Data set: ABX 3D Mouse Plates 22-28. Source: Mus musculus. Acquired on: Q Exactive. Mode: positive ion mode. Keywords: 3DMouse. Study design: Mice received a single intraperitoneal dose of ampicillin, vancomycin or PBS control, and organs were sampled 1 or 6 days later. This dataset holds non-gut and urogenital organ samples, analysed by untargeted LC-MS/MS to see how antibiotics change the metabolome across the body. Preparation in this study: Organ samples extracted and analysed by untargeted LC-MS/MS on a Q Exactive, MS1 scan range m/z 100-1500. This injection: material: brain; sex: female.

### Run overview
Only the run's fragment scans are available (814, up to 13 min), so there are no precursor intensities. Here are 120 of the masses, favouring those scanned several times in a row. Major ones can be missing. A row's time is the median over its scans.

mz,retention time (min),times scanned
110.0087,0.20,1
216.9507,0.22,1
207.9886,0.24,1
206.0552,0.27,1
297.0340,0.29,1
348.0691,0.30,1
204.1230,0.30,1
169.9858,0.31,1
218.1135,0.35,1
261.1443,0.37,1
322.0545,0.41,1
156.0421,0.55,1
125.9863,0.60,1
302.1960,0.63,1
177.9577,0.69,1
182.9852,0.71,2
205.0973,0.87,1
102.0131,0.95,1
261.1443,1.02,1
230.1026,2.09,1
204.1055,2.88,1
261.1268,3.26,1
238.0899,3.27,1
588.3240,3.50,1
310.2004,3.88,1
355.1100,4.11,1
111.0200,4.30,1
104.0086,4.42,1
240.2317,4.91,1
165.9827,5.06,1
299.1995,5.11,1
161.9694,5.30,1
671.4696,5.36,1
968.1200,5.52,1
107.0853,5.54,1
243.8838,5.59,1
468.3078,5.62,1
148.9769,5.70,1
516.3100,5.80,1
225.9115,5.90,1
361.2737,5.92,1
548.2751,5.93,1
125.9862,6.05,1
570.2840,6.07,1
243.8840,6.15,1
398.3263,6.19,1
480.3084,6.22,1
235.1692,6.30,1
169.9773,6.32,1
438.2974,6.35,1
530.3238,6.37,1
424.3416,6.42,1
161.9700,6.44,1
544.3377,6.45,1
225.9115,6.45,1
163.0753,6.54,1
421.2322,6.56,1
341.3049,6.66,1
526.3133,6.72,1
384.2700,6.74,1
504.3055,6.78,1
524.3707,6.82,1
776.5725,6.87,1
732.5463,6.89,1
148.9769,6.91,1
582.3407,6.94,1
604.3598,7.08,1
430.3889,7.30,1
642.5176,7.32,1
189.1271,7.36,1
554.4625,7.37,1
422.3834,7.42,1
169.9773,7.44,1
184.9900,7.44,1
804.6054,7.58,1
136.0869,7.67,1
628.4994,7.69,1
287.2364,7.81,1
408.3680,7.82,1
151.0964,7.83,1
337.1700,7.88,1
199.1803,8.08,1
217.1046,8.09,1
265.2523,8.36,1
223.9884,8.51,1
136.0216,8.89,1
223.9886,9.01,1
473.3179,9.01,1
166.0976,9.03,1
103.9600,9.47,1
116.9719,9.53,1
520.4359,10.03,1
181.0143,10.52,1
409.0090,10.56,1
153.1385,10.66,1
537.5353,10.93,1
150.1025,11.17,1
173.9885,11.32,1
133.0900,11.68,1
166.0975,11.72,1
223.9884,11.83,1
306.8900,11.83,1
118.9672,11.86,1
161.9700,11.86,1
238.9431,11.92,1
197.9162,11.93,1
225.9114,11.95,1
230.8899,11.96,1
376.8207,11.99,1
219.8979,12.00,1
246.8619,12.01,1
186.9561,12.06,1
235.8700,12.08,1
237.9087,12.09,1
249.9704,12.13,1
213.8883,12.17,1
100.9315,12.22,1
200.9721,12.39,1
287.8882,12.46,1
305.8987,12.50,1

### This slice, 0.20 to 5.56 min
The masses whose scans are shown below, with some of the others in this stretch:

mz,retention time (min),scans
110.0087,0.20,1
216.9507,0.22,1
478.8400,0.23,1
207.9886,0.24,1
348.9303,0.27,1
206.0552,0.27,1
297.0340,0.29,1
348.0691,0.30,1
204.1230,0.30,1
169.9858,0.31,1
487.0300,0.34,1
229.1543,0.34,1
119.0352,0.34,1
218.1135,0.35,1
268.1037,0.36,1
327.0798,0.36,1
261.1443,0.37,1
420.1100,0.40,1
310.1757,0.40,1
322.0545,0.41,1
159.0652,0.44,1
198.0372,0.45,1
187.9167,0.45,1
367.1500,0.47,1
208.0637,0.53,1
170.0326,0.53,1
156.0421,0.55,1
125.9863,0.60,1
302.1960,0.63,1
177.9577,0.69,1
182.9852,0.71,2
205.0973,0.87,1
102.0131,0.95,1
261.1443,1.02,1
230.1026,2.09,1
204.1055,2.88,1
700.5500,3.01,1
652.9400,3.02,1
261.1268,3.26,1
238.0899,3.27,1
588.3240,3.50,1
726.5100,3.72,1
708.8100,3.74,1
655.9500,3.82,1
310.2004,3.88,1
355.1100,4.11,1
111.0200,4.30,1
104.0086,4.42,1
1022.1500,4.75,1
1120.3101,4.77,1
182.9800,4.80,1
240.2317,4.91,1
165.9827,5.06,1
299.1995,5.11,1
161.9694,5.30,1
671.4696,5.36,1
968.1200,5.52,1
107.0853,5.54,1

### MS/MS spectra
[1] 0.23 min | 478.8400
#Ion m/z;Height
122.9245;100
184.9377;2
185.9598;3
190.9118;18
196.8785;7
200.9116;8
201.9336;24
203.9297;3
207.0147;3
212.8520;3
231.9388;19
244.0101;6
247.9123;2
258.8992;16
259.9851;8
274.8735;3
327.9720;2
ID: Likely inorganic or metal-containing ion. (p = 0.65)

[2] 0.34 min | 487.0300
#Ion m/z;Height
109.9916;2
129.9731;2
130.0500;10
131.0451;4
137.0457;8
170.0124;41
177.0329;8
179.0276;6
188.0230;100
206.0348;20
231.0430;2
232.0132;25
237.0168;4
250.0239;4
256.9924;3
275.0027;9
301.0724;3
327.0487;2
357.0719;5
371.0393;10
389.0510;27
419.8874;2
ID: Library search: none. No confident formula. Small ions: 137.0457 C5H5N4O+, 130.0500 C5H8NO3+.

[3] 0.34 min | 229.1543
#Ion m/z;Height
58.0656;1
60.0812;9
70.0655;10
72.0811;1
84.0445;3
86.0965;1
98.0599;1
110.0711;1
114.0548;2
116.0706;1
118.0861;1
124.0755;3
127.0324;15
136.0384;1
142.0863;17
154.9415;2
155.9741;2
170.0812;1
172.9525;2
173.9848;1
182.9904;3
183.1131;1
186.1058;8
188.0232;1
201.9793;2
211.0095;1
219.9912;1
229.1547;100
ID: The ion is C11H21N2O3+. This scan alone may not settle the call. (p = 0.98).
Candidates for C11H20N2O3 [M]+, with the chance of each: Tmap, CC(C(=O)N1CCCC1C(=O)[O-])[N+](C)(C)C: 25% | other: 75%
Peaks: 229.1547 C11H21N2O3+ (precursor) | 183.1131 C9H15N2O2+ | 170.0812 C8H12NO3+ | 142.0863 C7H12NO2+ | 124.0755 C7H10NO+ | 118.0861 C5H12NO2+ | 116.0706 C5H10NO2+ | 114.0548 C5H8NO2+ | 84.0445 C4H6NO+ | 72.0811 C4H10N+ | 70.0655 C4H8N+ | 60.0812 C3H10N+ | 58.0656 C3H8N+

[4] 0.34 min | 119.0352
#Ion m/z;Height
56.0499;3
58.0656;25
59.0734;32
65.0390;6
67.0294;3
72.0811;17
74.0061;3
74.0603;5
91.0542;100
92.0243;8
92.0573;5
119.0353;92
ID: The ion is C5H3N4+. Another ion of the same compound would help confirm this.

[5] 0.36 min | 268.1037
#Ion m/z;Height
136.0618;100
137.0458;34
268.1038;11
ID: Ion C10H14N5O4+, likely [M+H]+ of C10H13N5O4; structure open. (p = 0.77).
Candidates for C10H13N5O4 [M+H]+, with the chance of each: Adenosine, Nc1ncnc2c1ncn2C1OC(CO)C(O)C1O: 38% | 2-(6-aminopurin-9-yl)-5-methoxyoxolane-3,4-diol, COC1OC(n2cnc3c(N)ncnc32)C(O)C1O: 6% | 2-(hydroxymethyl)-5-(2-imino-1H-purin-9-yl)oxolane-3,4-diol, N=c1nc2c(c[nH]1)ncn2C1OC(CO)C(O)C1O: 6% | 2-(6-aminopurin-9-yl)oxane-3,4,5-triol, Nc1ncnc2c1ncn2C1OCC(O)C(O)C1O: 4% | other: 46%
Peaks: 268.1038 C10H14N5O4+ (precursor) | 137.0458 C5H5N4O+ | 136.0618 C5H6N5+

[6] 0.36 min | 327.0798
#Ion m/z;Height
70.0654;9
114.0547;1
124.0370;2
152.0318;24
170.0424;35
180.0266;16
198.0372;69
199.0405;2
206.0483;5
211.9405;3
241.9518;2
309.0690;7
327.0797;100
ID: [M+Na]+ of C11H16N2O8; probably spaglumic acid, CC(=O)NC(CC(=O)O)C(=O)NC(CCC(=O)O)C(=O)O or a near isomer. (p = 0.82). Class: Carboxylic acids and derivatives.
Peaks: 327.0797 C11H16N2NaO8+ (precursor) | 309.0690 C11H14N2NaO7+ | 198.0372 C6H9NNaO5+ | 180.0266 C6H7NNaO4+ | 170.0424 C5H9NNaO4+ | 152.0318 C5H7NNaO3+ | 70.0654 C4H8N+

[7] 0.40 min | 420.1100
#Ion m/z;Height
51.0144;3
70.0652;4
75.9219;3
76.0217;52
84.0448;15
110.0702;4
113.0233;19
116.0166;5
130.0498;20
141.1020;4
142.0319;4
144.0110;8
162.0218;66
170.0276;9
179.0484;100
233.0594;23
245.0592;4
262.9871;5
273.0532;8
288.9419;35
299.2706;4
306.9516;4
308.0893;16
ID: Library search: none. No confident formula. Small ions: 130.0498 C5H8NO3+, 113.0233 C5H5O3+, 84.0448 C4H6NO+.

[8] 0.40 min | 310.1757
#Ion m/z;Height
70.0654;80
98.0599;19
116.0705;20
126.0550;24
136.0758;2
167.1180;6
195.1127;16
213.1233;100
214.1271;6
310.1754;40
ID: [M+H]+ of C15H23N3O4; probably Pro-Pro-Pro, O=C(O)C1CCCN1C(=O)C1CCCN1C(=O)C1CCCN1 or a near isomer. (p = 0.79). Class: Polypeptides.
Peaks: 310.1754 C15H24N3O4+ (precursor) | 213.1233 C10H17N2O3+ | 195.1127 C10H15N2O2+ | 167.1180 C9H15N2O+ | 126.0550 C6H8NO2+ | 116.0705 C5H10NO2+ | 98.0599 C5H8NO+ | 70.0654 C4H8N+

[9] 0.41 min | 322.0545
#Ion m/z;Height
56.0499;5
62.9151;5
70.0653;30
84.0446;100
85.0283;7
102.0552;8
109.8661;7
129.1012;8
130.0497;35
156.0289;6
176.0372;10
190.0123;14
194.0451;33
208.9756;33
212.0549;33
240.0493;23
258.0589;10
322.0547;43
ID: Ion formula probably C10H13KN5O5+. Another ion of the same compound would help confirm this. (p = 0.53).
Peaks: 322.0547 C10H13KN5O5+ (precursor) | 240.0493 C6H11KN5O3+ | 190.0123 C5H5KN5O+ | 102.0552 C4H8NO2+ | 85.0283 C4H5O2+ | 84.0446 C4H6NO+ | 70.0653 C4H8N+ | 56.0499 C3H6N+

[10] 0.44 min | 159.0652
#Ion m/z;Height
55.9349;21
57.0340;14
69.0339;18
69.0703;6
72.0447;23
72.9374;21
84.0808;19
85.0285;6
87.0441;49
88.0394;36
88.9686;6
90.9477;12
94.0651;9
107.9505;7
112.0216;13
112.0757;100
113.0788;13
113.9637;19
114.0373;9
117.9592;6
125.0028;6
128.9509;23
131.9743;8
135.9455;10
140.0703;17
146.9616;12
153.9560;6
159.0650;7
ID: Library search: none. No confident formula. Small ions: 94.0651 C6H8N+, 88.0394 C3H6NO2+, 87.0441 C4H7O2+, 85.0285 C4H5O2+, 69.0703 C5H9+, 69.0339 C4H5O+, 57.0340 C3H5O+.

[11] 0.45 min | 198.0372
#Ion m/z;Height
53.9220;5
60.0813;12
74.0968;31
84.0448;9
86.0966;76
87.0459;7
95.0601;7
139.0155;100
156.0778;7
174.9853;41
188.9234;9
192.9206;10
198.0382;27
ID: Ion formula probably C6H9NNaO5+. Another ion of the same compound would help confirm this. Some main peaks are unassigned, so the spectrum may be mixed.

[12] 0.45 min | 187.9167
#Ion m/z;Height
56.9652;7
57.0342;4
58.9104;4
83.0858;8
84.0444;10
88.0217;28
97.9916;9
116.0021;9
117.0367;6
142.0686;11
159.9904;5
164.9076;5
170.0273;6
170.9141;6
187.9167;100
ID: Likely inorganic or metal-containing ion. This scan alone may not settle the call. (p = 0.78)

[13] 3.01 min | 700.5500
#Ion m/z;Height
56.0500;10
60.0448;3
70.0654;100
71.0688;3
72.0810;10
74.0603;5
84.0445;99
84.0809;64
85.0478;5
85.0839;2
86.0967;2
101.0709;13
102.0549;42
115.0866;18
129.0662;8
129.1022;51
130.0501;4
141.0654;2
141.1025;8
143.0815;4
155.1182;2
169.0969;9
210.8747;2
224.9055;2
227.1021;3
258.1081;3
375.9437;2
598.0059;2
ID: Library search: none. No confident formula. Small ions: 141.1025 C7H13N2O+, 129.1022 C6H13N2O+, 129.0662 C5H9N2O2+, 115.0866 C5H11N2O+, 102.0549 C4H8NO2+, 101.0709 C4H9N2O+, 84.0809 C5H10N+, 84.0445 C4H6NO+, 74.0603 C3H8NO+, 72.0810 C4H10N+, 70.0654 C4H8N+, 56.0500 C3H6N+.

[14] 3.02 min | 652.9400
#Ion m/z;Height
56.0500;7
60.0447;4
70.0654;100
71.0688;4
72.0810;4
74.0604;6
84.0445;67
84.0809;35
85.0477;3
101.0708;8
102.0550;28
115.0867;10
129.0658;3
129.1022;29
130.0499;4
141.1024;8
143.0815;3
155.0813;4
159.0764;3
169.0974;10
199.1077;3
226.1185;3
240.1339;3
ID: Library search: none. No confident formula. Small ions: 169.0974 C8H13N2O2+, 141.1024 C7H13N2O+, 129.1022 C6H13N2O+, 115.0867 C5H11N2O+, 102.0550 C4H8NO2+, 101.0708 C4H9N2O+, 84.0809 C5H10N+, 84.0445 C4H6NO+, 74.0604 C3H8NO+, 70.0654 C4H8N+, 56.0500 C3H6N+.

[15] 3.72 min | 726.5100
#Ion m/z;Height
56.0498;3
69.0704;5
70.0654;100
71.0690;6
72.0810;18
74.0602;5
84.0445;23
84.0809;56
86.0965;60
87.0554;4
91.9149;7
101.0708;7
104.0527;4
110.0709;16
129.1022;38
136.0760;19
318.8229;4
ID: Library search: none. No confident formula. Small ions: 136.0760 C8H10NO+, 129.1022 C6H13N2O+, 110.0709 C5H8N3+, 101.0708 C4H9N2O+, 86.0965 C5H12N+, 84.0809 C5H10N+, 84.0445 C4H6NO+, 74.0602 C3H8NO+, 72.0810 C4H10N+, 70.0654 C4H8N+.

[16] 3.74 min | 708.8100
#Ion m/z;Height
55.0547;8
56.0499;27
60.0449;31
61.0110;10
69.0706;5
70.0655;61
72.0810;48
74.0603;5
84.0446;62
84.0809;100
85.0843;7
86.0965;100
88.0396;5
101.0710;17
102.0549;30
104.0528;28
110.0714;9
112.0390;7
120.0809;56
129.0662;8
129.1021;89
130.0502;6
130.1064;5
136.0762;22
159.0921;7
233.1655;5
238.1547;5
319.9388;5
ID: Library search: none. No confident formula. Small ions: 159.0921 C10H11N2+, 136.0762 C8H10NO+, 130.0502 C5H8NO3+, 129.1021 C6H13N2O+, 129.0662 C5H9N2O2+, 120.0809 C8H10N+, 112.0390 C5H6NO2+, 110.0714 C5H8N3+, 102.0549 C4H8NO2+, 101.0710 C4H9N2O+, 86.0965 C5H12N+, 84.0809 C5H10N+, 84.0446 C4H6NO+, 74.0603 C3H8NO+, 72.0810 C4H10N+, 70.0655 C4H8N+, 69.0706 C5H9+, 60.0449 C2H6NO+, 56.0499 C3H6N+, 55.0547 C4H7+.

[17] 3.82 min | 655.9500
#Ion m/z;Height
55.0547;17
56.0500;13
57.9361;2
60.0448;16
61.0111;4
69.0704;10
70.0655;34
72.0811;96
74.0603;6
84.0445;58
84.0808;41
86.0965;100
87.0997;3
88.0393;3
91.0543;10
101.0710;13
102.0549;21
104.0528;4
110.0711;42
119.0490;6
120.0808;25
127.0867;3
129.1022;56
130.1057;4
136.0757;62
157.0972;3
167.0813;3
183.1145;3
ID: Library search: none. No confident formula. Small ions: 136.0757 C8H10NO+, 129.1022 C6H13N2O+, 120.0808 C8H10N+, 110.0711 C5H8N3+, 102.0549 C4H8NO2+, 101.0710 C4H9N2O+, 91.0543 C7H7+, 86.0965 C5H12N+, 84.0808 C5H10N+, 84.0445 C4H6NO+, 74.0603 C3H8NO+, 72.0811 C4H10N+, 70.0655 C4H8N+, 69.0704 C5H9+, 60.0448 C2H6NO+, 56.0500 C3H6N+, 55.0547 C4H7+.

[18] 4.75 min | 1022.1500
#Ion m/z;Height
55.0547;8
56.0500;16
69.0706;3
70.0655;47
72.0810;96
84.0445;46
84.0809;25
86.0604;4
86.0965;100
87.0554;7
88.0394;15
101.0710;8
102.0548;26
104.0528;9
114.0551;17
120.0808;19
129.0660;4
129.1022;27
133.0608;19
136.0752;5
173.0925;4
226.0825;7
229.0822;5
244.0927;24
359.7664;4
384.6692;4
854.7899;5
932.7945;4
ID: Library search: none. No confident formula. Small ions: 129.1022 C6H13N2O+, 120.0808 C8H10N+, 114.0551 C5H8NO2+, 102.0548 C4H8NO2+, 101.0710 C4H9N2O+, 88.0394 C3H6NO2+, 87.0554 C3H7N2O+, 86.0965 C5H12N+, 84.0809 C5H10N+, 84.0445 C4H6NO+, 72.0810 C4H10N+, 70.0655 C4H8N+, 56.0500 C3H6N+, 55.0547 C4H7+.

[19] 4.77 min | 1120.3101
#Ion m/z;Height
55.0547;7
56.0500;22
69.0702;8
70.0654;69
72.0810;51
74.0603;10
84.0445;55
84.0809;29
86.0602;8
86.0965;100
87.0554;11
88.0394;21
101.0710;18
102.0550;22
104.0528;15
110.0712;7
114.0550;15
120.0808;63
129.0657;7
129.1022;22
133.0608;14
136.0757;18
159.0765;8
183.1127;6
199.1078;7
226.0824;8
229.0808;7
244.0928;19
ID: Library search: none. No confident formula. Small ions: 159.0765 C6H11N2O3+, 136.0757 C8H10NO+, 129.1022 C6H13N2O+, 129.0657 C5H9N2O2+, 120.0808 C8H10N+, 114.0550 C5H8NO2+, 110.0712 C5H8N3+, 102.0550 C4H8NO2+, 101.0710 C4H9N2O+, 88.0394 C3H6NO2+, 87.0554 C3H7N2O+, 86.0965 C5H12N+, 86.0602 C4H8NO+, 84.0809 C5H10N+, 84.0445 C4H6NO+, 74.0603 C3H8NO+, 72.0810 C4H10N+, 70.0654 C4H8N+, 69.0702 C5H9+, 56.0500 C3H6N+, 55.0547 C4H7+.

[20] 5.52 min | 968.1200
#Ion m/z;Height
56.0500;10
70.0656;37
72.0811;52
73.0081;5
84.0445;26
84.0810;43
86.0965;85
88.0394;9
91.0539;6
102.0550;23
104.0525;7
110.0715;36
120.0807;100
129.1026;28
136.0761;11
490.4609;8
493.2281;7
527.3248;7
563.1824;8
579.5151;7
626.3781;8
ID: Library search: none. No confident formula. Small ions: 136.0761 C8H10NO+, 129.1026 C6H13N2O+, 120.0807 C8H10N+, 110.0715 C5H8N3+, 102.0550 C4H8NO2+, 91.0539 C7H7+, 88.0394 C3H6NO2+, 86.0965 C5H12N+, 84.0810 C5H10N+, 84.0445 C4H6NO+, 72.0811 C4H10N+, 70.0656 C4H8N+, 56.0500 C3H6N+.

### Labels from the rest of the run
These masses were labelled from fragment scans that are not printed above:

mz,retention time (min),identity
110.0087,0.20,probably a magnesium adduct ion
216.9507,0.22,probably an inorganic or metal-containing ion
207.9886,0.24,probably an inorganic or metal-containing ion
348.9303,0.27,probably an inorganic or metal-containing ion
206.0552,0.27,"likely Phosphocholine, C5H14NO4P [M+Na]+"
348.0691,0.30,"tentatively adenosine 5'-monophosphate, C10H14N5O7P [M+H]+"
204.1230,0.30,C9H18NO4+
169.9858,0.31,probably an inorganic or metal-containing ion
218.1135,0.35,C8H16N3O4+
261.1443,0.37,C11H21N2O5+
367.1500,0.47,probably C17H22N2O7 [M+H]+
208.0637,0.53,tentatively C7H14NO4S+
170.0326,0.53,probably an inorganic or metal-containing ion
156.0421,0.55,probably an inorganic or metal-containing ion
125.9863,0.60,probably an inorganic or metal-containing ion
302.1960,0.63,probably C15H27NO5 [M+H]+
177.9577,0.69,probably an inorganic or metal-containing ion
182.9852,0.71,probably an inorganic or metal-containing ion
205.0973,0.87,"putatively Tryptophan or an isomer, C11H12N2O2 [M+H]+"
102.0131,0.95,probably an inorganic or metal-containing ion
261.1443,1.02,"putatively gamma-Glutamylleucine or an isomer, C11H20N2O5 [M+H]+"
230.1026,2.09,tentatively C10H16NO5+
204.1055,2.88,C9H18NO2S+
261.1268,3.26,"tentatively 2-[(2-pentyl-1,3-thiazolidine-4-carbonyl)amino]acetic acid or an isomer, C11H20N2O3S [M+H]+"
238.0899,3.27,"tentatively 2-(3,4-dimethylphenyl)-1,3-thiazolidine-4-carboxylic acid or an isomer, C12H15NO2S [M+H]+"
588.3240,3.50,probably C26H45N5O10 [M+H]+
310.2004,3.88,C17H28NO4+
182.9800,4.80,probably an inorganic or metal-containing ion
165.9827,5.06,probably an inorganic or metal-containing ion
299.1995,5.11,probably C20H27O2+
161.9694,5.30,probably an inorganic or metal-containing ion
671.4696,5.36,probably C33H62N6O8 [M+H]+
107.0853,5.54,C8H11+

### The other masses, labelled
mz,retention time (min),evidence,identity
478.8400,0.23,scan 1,probably an inorganic or metal-containing ion
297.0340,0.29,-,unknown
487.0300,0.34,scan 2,unknown
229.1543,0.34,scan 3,probably C11H21N2O3+
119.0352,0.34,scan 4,probably C5H3N4+
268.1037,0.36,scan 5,probably C10H13N5O4 [M+H]+
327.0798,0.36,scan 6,"likely spaglumic acid or an isomer, C11H16N2O8 [M+Na]+"
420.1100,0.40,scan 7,unknown
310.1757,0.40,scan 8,"likely Pro-Pro-Pro or an isomer, C15H23N3O4 [M+H]+"
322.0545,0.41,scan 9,tentatively C10H13KN5O5+
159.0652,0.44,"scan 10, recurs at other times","unknown (perhaps background, or a peak's tail)"
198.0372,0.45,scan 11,tentatively C6H9NNaO5+ (the spectrum may be mixed)
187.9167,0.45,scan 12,probably an inorganic or metal-containing ion
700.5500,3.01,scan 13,unknown
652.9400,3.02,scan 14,unknown
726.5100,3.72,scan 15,unknown
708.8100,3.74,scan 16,unknown
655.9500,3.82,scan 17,unknown
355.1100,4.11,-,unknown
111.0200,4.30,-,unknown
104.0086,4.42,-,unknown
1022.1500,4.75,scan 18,unknown
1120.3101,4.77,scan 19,unknown
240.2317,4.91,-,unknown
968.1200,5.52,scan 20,unknown